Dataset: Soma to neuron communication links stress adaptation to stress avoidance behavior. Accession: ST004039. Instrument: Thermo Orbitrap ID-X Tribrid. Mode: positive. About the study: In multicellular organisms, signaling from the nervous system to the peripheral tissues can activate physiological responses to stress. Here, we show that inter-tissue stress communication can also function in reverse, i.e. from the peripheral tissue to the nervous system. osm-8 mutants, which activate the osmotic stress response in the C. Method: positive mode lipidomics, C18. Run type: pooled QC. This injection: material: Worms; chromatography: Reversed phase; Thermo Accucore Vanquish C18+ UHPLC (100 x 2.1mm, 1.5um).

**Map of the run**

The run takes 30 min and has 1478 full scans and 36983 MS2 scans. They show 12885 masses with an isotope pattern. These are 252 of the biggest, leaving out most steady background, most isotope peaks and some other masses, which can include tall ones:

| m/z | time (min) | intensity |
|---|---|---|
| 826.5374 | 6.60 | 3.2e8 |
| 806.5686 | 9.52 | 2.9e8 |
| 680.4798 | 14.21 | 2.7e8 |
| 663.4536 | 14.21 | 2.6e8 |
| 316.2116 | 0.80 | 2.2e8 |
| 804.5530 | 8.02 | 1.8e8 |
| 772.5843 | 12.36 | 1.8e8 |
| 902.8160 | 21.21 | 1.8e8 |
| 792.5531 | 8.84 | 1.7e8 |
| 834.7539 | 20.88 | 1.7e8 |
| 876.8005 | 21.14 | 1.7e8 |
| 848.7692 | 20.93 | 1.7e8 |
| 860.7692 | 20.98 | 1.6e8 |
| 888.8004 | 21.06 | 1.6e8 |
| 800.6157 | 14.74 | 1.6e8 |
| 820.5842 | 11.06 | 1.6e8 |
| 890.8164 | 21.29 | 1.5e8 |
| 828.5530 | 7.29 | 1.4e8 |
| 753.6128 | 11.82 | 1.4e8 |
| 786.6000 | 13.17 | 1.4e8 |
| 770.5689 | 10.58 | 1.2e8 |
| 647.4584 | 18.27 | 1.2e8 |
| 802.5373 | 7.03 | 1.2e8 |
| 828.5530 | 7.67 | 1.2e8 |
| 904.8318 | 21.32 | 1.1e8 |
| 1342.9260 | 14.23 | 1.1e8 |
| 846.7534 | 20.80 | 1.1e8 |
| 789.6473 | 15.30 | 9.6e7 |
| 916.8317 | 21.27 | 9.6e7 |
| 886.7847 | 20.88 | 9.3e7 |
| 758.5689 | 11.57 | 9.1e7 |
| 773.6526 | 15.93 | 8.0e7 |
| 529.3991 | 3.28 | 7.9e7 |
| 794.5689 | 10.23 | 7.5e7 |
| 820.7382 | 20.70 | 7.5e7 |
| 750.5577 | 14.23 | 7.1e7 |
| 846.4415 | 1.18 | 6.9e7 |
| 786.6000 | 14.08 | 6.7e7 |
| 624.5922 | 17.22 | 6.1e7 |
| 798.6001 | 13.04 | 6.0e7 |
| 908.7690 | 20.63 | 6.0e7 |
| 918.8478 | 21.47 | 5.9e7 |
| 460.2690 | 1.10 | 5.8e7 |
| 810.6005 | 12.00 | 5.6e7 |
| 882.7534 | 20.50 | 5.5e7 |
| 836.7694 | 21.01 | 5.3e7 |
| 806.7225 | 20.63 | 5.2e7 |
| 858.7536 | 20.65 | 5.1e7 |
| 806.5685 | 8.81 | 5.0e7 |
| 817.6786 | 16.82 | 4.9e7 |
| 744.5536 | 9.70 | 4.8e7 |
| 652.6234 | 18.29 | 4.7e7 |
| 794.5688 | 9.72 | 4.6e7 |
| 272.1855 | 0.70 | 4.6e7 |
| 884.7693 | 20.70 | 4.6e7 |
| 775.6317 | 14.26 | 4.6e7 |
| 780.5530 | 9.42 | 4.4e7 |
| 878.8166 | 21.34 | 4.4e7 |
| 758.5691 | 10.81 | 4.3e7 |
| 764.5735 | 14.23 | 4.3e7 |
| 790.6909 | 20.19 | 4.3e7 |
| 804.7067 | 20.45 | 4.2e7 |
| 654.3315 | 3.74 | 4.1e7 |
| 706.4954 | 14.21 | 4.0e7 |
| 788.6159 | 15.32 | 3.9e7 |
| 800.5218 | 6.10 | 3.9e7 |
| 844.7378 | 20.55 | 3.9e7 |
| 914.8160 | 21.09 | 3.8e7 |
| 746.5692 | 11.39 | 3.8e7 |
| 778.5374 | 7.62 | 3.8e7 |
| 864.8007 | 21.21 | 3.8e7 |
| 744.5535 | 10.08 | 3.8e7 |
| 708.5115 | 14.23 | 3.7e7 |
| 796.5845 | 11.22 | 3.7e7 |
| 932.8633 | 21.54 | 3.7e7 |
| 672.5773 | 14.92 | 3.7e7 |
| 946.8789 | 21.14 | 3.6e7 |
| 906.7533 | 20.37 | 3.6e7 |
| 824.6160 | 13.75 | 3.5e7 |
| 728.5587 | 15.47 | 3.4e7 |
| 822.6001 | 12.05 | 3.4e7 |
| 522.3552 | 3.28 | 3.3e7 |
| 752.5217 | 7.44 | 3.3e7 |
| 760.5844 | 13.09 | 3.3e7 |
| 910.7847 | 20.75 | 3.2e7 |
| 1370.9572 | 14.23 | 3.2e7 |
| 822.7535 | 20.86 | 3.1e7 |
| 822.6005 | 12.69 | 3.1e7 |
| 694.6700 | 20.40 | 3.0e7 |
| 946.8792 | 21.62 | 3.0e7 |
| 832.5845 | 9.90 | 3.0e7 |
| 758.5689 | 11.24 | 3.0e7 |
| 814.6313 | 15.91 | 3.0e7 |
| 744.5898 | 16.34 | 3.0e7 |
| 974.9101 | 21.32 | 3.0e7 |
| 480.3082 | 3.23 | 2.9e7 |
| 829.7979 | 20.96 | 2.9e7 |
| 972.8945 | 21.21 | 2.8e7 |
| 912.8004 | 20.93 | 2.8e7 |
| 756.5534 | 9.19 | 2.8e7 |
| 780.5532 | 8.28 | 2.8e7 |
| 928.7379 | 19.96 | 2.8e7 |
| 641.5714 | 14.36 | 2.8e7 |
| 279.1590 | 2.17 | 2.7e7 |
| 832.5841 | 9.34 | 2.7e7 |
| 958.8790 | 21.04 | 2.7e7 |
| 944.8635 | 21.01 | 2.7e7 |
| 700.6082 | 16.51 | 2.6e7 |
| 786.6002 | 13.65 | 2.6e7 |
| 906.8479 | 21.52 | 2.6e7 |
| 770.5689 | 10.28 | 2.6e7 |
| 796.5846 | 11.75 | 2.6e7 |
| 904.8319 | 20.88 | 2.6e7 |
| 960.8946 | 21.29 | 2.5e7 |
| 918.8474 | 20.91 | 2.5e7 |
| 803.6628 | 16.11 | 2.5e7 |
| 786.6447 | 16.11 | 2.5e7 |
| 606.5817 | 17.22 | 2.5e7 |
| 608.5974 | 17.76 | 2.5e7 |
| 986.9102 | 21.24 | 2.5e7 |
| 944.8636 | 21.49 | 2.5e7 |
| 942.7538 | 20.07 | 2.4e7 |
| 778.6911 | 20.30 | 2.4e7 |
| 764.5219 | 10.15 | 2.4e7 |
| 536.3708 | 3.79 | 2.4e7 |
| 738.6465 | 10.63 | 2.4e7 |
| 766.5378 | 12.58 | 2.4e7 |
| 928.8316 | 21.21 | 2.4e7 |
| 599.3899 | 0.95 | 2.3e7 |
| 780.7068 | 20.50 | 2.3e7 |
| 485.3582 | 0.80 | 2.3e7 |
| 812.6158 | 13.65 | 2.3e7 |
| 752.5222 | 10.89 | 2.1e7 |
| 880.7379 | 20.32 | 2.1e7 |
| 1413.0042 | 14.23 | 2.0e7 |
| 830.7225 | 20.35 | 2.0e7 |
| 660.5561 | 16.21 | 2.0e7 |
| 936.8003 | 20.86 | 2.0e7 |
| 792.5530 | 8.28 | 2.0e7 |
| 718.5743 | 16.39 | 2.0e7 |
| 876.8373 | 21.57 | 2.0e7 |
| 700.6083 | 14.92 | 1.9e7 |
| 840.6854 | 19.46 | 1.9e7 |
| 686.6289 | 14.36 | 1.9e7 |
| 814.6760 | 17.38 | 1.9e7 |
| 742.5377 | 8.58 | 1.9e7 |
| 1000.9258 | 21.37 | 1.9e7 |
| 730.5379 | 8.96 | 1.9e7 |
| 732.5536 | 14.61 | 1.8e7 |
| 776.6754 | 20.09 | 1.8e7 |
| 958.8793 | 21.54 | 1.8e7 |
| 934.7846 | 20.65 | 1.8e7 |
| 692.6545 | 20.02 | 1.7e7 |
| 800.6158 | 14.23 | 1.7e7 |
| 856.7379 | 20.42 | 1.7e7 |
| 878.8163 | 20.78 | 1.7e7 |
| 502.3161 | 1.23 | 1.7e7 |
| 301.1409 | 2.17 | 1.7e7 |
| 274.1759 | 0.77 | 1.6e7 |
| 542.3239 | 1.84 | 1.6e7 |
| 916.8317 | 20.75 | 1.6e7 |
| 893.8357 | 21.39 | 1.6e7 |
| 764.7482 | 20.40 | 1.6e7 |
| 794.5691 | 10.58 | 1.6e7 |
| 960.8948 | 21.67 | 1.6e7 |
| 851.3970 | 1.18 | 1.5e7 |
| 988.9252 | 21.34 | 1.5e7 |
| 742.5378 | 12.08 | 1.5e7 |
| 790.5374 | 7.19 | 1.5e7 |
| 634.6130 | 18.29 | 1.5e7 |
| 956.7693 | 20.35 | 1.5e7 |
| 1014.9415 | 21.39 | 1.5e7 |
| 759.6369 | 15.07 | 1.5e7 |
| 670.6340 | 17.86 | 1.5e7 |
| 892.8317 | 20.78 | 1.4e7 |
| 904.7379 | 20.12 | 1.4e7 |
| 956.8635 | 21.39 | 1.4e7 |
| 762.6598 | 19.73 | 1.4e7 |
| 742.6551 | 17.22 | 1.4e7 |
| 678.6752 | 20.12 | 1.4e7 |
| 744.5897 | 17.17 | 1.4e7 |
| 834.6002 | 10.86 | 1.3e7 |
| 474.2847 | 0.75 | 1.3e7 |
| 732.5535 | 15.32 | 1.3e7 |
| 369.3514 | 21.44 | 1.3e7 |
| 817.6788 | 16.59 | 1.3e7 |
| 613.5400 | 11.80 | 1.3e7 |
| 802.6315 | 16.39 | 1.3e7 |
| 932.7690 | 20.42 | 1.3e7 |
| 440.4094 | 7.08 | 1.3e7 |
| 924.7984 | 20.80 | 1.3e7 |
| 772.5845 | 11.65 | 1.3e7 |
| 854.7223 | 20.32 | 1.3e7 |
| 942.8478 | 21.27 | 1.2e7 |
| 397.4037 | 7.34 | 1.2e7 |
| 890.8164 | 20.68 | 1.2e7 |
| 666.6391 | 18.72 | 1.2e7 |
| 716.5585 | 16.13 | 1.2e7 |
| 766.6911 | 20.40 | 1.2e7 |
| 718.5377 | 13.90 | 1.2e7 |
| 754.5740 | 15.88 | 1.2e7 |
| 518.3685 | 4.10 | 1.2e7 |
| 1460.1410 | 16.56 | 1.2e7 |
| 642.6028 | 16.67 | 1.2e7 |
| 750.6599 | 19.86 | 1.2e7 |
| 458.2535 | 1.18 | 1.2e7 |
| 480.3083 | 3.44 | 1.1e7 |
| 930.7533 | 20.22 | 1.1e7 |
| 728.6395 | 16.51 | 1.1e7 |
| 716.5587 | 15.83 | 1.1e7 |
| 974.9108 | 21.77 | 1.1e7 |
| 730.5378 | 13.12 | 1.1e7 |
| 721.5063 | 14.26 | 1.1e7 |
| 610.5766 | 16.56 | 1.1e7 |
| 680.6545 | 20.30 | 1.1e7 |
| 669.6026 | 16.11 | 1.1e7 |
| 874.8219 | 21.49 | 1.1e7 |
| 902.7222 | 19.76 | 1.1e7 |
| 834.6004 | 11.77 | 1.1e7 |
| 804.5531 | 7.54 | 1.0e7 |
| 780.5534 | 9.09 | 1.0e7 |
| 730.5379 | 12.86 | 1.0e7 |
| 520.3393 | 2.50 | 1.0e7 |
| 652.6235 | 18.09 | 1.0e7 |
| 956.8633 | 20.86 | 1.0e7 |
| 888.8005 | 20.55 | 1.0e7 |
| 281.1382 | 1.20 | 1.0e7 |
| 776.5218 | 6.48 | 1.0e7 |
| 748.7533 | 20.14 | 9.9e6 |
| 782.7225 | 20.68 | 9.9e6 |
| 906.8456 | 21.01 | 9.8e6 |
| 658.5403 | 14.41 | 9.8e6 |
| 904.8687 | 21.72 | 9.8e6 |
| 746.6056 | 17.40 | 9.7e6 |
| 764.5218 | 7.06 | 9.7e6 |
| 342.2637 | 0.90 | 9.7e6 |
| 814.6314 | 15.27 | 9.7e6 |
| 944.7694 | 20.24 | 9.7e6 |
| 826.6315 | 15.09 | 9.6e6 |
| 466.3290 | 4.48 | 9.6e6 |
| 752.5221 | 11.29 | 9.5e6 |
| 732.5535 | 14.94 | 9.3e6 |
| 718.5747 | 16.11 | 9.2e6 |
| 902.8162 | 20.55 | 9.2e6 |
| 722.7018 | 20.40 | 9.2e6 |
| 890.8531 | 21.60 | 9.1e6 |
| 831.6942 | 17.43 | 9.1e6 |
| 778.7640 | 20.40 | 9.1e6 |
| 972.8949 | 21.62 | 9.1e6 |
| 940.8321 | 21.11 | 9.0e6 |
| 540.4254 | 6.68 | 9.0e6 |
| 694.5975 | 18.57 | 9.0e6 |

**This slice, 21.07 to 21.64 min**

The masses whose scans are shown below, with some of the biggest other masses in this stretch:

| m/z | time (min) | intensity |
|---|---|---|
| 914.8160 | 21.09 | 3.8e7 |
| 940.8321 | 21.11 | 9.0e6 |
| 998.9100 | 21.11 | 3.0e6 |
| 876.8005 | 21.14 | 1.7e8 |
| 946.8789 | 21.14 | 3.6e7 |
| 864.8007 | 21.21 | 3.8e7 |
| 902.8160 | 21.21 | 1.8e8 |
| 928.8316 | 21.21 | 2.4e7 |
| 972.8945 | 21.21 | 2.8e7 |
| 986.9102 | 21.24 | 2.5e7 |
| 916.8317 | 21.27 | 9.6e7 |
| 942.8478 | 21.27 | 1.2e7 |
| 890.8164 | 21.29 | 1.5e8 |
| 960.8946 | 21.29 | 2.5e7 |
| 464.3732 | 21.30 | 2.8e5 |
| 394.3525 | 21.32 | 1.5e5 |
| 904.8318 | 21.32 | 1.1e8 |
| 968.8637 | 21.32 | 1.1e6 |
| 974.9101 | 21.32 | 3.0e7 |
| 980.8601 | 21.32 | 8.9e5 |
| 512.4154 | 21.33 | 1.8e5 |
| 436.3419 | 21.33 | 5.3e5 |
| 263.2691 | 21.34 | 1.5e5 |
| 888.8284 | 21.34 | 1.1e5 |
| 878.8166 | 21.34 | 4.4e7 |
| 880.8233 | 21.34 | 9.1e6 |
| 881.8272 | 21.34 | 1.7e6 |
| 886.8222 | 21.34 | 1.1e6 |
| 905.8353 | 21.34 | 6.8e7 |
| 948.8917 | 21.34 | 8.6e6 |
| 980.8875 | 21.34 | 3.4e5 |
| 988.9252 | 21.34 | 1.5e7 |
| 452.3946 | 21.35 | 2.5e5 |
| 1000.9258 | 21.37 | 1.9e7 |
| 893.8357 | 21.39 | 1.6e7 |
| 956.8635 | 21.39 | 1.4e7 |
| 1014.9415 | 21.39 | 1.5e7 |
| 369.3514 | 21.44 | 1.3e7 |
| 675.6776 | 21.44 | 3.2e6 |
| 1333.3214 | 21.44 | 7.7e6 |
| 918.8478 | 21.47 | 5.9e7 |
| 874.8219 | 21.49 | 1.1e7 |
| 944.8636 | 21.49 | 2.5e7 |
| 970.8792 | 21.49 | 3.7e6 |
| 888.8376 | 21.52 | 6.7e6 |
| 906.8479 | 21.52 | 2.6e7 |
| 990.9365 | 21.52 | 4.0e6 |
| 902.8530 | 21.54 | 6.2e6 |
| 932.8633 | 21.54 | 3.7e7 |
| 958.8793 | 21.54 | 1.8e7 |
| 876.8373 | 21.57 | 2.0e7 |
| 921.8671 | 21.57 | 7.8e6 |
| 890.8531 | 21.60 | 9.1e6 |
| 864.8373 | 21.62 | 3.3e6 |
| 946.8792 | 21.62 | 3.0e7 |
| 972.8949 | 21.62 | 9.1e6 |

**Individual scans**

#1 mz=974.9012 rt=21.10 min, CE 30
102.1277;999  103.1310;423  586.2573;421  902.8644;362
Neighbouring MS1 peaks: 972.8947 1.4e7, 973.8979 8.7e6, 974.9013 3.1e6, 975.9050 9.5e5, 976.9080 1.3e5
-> Tentative composition C62H118NO6+. The selected precursor is its M+2 isotope peak. (p = 0.64)

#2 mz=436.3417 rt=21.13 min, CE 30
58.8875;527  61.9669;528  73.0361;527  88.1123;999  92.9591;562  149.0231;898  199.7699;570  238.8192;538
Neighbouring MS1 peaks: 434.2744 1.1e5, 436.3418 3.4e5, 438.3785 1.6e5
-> Tentative composition C26H46NO4+. Much of the strong signal is not assigned to this ion.

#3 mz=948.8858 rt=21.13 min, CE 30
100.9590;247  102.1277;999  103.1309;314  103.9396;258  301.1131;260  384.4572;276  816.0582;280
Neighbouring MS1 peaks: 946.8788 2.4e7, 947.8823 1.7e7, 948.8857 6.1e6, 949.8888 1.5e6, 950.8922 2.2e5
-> Tentative composition C60H116NO6+. The selected precursor is its M+2 isotope peak.

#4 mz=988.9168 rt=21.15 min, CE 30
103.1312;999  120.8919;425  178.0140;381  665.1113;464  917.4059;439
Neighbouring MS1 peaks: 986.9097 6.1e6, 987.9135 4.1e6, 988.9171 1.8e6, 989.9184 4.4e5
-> Tentative composition C63H120NO6+. The selected precursor is its M+2 isotope peak.

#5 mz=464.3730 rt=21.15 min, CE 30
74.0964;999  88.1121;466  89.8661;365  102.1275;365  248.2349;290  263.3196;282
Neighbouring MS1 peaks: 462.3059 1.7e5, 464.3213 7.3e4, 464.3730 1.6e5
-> Composition C28H50NO4+; not identified further. (p = 0.98).
Peak formulas, by exact mass: 74.0964 = C4H12N+; 88.1121 = C5H14N+; 102.1275 = C6H16N+

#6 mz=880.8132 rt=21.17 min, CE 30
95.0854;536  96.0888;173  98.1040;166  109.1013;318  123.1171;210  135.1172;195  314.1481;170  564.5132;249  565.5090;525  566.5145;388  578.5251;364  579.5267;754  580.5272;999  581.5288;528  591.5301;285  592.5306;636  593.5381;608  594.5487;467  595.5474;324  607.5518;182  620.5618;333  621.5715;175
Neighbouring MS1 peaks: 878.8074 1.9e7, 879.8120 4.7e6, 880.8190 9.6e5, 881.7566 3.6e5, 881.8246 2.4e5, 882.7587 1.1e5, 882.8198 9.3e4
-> Tentative composition C55H108NO6+. The selected precursor is its M+2 isotope peak.

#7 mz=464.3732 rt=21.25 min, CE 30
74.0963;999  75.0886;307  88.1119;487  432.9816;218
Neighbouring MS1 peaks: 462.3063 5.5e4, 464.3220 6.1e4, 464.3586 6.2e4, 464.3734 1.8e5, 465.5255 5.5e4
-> Composition C28H50NO4+; not identified further. (p = 0.93).
Peak formulas, by exact mass: 74.0963 = C4H12N+; 88.1119 = C5H14N+

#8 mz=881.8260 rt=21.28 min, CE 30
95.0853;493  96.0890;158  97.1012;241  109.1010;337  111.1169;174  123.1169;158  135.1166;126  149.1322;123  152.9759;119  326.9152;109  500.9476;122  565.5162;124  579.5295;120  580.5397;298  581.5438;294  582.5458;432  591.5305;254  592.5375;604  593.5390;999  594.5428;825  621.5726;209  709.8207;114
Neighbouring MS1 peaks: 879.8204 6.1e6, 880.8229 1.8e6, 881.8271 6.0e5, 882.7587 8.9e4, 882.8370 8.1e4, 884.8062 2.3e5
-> Composition C54H109N2O6+; not identified further. Another ion of the same compound would help confirm this. (p = 0.93).
Peak formulas, by exact mass: 95.0853 = C7H11+; 97.1012 = C7H13+; 109.1010 = C8H13+; 111.1169 = C8H15+; 123.1169 = C9H15+; 135.1166 = C10H15+; 149.1322 = C11H17+; 582.5458 = C36H72NO4+; 591.5305 = C33H71N2O6+; 594.5428 = C37H72NO4+

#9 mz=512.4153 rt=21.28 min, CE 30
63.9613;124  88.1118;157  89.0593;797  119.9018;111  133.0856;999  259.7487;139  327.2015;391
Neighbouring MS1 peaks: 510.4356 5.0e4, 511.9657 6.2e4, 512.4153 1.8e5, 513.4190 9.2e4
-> C26H58NO8+; most likely C26H54O8 as [M+NH4]+. No structure assigned. (p = 0.93). Likely class: Organooxygen compounds.
Peak formulas, by exact mass: 89.0593 = C4H9O2+; 133.0856 = C6H13O3+; 327.2015 = C14H31O8+

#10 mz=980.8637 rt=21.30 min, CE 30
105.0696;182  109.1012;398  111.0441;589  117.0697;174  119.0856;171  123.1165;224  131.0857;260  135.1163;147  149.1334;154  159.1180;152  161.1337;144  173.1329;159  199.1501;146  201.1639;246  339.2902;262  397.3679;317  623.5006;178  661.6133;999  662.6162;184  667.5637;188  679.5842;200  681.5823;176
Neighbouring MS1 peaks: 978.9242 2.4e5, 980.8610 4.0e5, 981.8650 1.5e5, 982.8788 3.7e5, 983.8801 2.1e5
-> Tentative composition C63H114NO6+.
Peak formulas, by exact mass: 105.0696 = C8H9+; 109.1012 = C8H13+; 111.0441 = C6H7O2+; 117.0697 = C9H9+; 119.0856 = C9H11+; 123.1165 = C9H15+; 131.0857 = C10H11+; 135.1163 = C10H15+; 173.1329 = C13H17+; 201.1639 = C15H21+; 397.3679 = C25H49O3+; 623.5006 = C41H67O4+; 661.6133 = C43H81O4+; 667.5637 = C44H75O4+; 679.5842 = C42H79O6+; 681.5823 = C45H77O4+

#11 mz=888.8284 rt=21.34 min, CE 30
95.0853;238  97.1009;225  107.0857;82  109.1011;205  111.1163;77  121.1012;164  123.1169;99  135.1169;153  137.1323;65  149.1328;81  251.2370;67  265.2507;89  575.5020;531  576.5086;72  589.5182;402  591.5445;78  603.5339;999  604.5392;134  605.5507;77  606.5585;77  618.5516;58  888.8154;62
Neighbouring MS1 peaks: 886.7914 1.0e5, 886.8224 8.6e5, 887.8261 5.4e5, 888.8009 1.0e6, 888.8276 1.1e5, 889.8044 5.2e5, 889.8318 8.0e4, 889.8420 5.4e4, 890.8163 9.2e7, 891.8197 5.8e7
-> Tentative composition C57H108NO5+. The selected precursor is its M+2 isotope peak. (p = 0.62) The spectrum may be mixed.

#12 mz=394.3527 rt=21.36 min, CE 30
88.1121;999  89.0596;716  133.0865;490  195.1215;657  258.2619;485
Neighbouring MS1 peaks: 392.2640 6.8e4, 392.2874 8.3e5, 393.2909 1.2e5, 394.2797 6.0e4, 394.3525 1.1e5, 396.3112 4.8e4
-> Tentative composition C21H48NO5+. (p = 0.72). Likely class: Organooxygen compounds.
Peak formulas, by exact mass: 195.1215 = C8H19O5+

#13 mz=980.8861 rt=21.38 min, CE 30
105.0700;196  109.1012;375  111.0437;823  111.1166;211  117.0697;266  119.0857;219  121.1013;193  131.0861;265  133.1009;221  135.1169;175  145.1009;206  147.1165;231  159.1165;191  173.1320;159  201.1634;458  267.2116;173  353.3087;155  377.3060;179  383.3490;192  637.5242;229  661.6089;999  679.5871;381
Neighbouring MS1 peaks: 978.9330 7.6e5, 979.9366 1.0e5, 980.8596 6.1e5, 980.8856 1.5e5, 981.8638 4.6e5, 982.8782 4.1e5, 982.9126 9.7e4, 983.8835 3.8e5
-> Composition C60H118NO8+; not identified further. (p = 0.94) Likely class: Carboxylic acids and derivatives. A better scan would help confirm this. The spectrum may be mixed.
Peak formulas, by exact mass: 105.0700 = C8H9+; 109.1012 = C8H13+; 111.0437 = C6H7O2+; 111.1166 = C8H15+; 117.0697 = C9H9+; 119.0857 = C9H11+; 121.1013 = C9H13+; 131.0861 = C10H11+; 133.1009 = C10H13+; 135.1169 = C10H15+; 145.1009 = C11H13+; 147.1165 = C11H15+; 159.1165 = C12H15+; 173.1320 = C13H17+; 201.1634 = C15H21+; 377.3060 = C27H39N+•; 679.5871 = C42H79O6+

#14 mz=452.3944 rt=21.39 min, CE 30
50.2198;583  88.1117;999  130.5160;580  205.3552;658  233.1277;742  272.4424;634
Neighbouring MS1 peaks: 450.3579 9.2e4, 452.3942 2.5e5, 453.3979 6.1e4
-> Tentative composition C24H54NO6+. A better scan would help confirm this. Much of the strong signal is not assigned to this ion.

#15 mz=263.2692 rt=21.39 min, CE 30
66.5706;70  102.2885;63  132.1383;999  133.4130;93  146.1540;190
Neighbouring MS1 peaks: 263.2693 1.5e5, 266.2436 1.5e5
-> Tentative composition C14H35N2O2+. A better scan would help confirm this. (p = 0.79).
Peak formulas, by exact mass: 132.1383 = C7H18NO+; 146.1540 = C8H20NO+

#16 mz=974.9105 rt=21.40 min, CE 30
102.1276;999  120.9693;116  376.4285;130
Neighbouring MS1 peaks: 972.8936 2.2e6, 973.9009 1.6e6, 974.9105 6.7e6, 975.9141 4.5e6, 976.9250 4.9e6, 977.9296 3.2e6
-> Tentative composition C62H120NO6+. (p = 0.72) Likely class: Glycerolipids.

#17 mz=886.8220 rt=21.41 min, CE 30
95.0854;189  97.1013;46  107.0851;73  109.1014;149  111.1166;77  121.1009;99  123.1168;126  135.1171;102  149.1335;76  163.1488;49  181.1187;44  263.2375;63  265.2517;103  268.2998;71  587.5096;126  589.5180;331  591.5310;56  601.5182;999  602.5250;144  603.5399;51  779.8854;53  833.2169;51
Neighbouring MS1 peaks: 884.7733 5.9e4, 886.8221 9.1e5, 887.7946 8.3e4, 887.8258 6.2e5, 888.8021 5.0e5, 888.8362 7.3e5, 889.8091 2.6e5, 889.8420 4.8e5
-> C57H108NO5+; most likely C57H104O5 as [M+NH4]+. No structure assigned. (p = 0.92). Likely class: Glycerolipids.
Peak formulas, by exact mass: 95.0854 = C7H11+; 97.1013 = C7H13+; 107.0851 = C8H11+; 109.1014 = C8H13+; 111.1166 = C8H15+; 121.1009 = C9H13+; 123.1168 = C9H15+; 135.1171 = C10H15+; 163.1488 = C12H19+; 265.2517 = C18H33O+; 268.2998 = C18H38N+; 589.5180 = C38H69O4+; 601.5182 = C39H69O4+; 602.5250 = C39H70O4+•

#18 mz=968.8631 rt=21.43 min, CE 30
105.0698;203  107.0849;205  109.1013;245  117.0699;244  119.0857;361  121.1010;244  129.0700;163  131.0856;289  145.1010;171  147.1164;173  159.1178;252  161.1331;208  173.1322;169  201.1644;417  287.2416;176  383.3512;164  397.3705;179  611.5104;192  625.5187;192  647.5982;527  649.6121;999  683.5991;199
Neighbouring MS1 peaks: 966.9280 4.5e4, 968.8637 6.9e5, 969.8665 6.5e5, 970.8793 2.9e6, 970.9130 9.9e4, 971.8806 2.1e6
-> Composition C62H114NO6+; not identified further. (p = 0.99). Likely class: Glycerolipids.
Peak formulas, by exact mass: 105.0698 = C8H9+; 107.0849 = C8H11+; 109.1013 = C8H13+; 117.0699 = C9H9+; 119.0857 = C9H11+; 121.1010 = C9H13+; 129.0700 = C10H9+; 131.0856 = C10H11+; 145.1010 = C11H13+; 147.1164 = C11H15+; 161.1331 = C12H17+; 173.1322 = C13H17+; 383.3512 = C24H47O3+; 397.3705 = C28H47N+•; 625.5187 = C41H69O4+; 647.5982 = C45H77NO+•; 649.6121 = C42H81O4+

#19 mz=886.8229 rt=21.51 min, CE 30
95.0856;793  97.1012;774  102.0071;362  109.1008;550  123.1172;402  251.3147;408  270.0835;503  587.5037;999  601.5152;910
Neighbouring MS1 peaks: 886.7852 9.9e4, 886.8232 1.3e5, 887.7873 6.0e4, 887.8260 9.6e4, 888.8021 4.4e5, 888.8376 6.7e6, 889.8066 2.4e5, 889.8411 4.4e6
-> Tentative composition C57H108NO5+.
Peak formulas, by exact mass: 95.0856 = C7H11+; 97.1012 = C7H13+; 109.1008 = C8H13+; 123.1172 = C9H15+; 587.5037 = C38H67O4+

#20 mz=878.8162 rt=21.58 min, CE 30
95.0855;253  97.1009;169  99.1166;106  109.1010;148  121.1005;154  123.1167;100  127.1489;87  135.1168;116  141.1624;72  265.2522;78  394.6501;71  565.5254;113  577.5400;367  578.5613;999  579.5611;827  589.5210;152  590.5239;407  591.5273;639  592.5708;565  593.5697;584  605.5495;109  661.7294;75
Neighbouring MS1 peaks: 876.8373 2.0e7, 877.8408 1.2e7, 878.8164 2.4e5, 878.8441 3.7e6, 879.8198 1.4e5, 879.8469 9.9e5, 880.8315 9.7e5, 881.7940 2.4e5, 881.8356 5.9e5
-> Tentative composition C55H108NO6+. (p = 0.61) The spectrum may be mixed.
Peak formulas, by exact mass: 95.0855 = C7H11+; 97.1009 = C7H13+; 99.1166 = C7H15+; 109.1010 = C8H13+; 121.1005 = C9H13+; 123.1167 = C9H15+; 135.1168 = C10H15+; 265.2522 = C18H33O+; 590.5239 = C38H70O4+•; 605.5495 = C39H73O4+

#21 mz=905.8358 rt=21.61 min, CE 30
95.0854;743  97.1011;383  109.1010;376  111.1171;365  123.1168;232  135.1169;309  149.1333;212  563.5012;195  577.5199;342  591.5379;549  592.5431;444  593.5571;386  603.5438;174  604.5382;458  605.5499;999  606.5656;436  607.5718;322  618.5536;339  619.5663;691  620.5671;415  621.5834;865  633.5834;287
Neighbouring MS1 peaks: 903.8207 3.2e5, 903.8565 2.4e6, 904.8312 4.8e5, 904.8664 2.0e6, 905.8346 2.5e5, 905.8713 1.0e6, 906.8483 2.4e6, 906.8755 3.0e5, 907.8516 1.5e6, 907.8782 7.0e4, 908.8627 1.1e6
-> Composition C57H110NO6+; not identified further. The selected precursor is its M+1 isotope peak. The spectrum may be mixed.

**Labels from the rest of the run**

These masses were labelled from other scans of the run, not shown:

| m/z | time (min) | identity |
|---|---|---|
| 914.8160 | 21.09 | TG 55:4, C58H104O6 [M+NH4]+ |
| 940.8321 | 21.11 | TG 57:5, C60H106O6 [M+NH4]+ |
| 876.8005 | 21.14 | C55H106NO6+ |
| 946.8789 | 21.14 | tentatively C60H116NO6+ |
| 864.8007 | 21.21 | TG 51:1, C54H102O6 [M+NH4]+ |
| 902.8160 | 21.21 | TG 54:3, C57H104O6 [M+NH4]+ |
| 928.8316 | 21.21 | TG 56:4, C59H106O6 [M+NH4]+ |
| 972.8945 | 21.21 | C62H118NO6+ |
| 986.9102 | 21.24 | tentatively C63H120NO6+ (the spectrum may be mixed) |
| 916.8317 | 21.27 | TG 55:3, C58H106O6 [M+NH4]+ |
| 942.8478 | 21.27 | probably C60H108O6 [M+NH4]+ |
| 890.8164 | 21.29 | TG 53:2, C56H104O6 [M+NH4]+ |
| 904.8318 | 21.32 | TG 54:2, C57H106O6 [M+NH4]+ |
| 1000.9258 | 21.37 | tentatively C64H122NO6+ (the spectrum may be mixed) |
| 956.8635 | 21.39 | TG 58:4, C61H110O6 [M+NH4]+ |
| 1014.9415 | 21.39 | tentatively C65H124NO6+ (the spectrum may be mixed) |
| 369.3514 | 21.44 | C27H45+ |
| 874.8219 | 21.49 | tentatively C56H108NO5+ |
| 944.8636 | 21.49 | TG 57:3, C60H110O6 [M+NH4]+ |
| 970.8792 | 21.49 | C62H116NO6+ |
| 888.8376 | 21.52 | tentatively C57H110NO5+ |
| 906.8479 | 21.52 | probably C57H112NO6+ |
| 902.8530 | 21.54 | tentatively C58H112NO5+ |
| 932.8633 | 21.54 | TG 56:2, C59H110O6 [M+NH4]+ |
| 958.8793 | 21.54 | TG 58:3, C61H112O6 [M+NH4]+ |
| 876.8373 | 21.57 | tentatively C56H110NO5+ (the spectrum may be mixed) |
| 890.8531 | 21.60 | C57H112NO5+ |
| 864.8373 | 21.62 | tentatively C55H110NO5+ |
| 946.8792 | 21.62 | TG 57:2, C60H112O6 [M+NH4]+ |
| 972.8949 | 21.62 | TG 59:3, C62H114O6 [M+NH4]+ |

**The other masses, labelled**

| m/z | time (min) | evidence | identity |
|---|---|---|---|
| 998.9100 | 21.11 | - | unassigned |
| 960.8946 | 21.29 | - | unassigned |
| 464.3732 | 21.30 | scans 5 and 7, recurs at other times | C28H50NO4+ (perhaps background, or a peak's tail) |
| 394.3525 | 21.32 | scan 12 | tentatively C21H48NO5+ |
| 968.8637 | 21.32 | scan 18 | C62H114NO6+ |
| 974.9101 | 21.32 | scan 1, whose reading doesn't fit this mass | unassigned |
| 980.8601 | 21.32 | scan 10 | tentatively C63H114NO6+ |
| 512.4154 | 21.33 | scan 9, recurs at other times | probably C26H54O8 [M+NH4]+ (perhaps background, or a peak's tail) |
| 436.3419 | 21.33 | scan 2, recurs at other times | tentatively C26H46NO4+ (the spectrum may be mixed) (perhaps background, or a peak's tail) |
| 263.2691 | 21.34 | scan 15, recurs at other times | tentatively C14H35N2O2+ (perhaps background, or a peak's tail) |
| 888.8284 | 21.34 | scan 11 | perhaps an isotope peak of C57H108NO5+ |
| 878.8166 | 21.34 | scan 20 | tentatively C55H108NO6+ (the spectrum may be mixed) |
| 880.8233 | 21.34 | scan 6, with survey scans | probably an isotope peak of 878.8166 |
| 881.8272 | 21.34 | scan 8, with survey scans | probably an isotope peak of 878.8166, and not the ion that its scan alone suggests |
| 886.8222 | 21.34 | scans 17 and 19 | probably C57H104O5 [M+NH4]+ |
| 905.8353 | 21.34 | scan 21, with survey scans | probably an isotope peak of 904.8318 |
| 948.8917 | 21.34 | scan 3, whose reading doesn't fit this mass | unassigned |
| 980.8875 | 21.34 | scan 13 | probably C60H118NO8+ (the spectrum may be mixed) |
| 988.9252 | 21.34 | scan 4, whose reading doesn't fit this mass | unassigned |
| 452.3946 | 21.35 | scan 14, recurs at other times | tentatively C24H54NO6+ (the spectrum may be mixed) (perhaps background, or a peak's tail) |
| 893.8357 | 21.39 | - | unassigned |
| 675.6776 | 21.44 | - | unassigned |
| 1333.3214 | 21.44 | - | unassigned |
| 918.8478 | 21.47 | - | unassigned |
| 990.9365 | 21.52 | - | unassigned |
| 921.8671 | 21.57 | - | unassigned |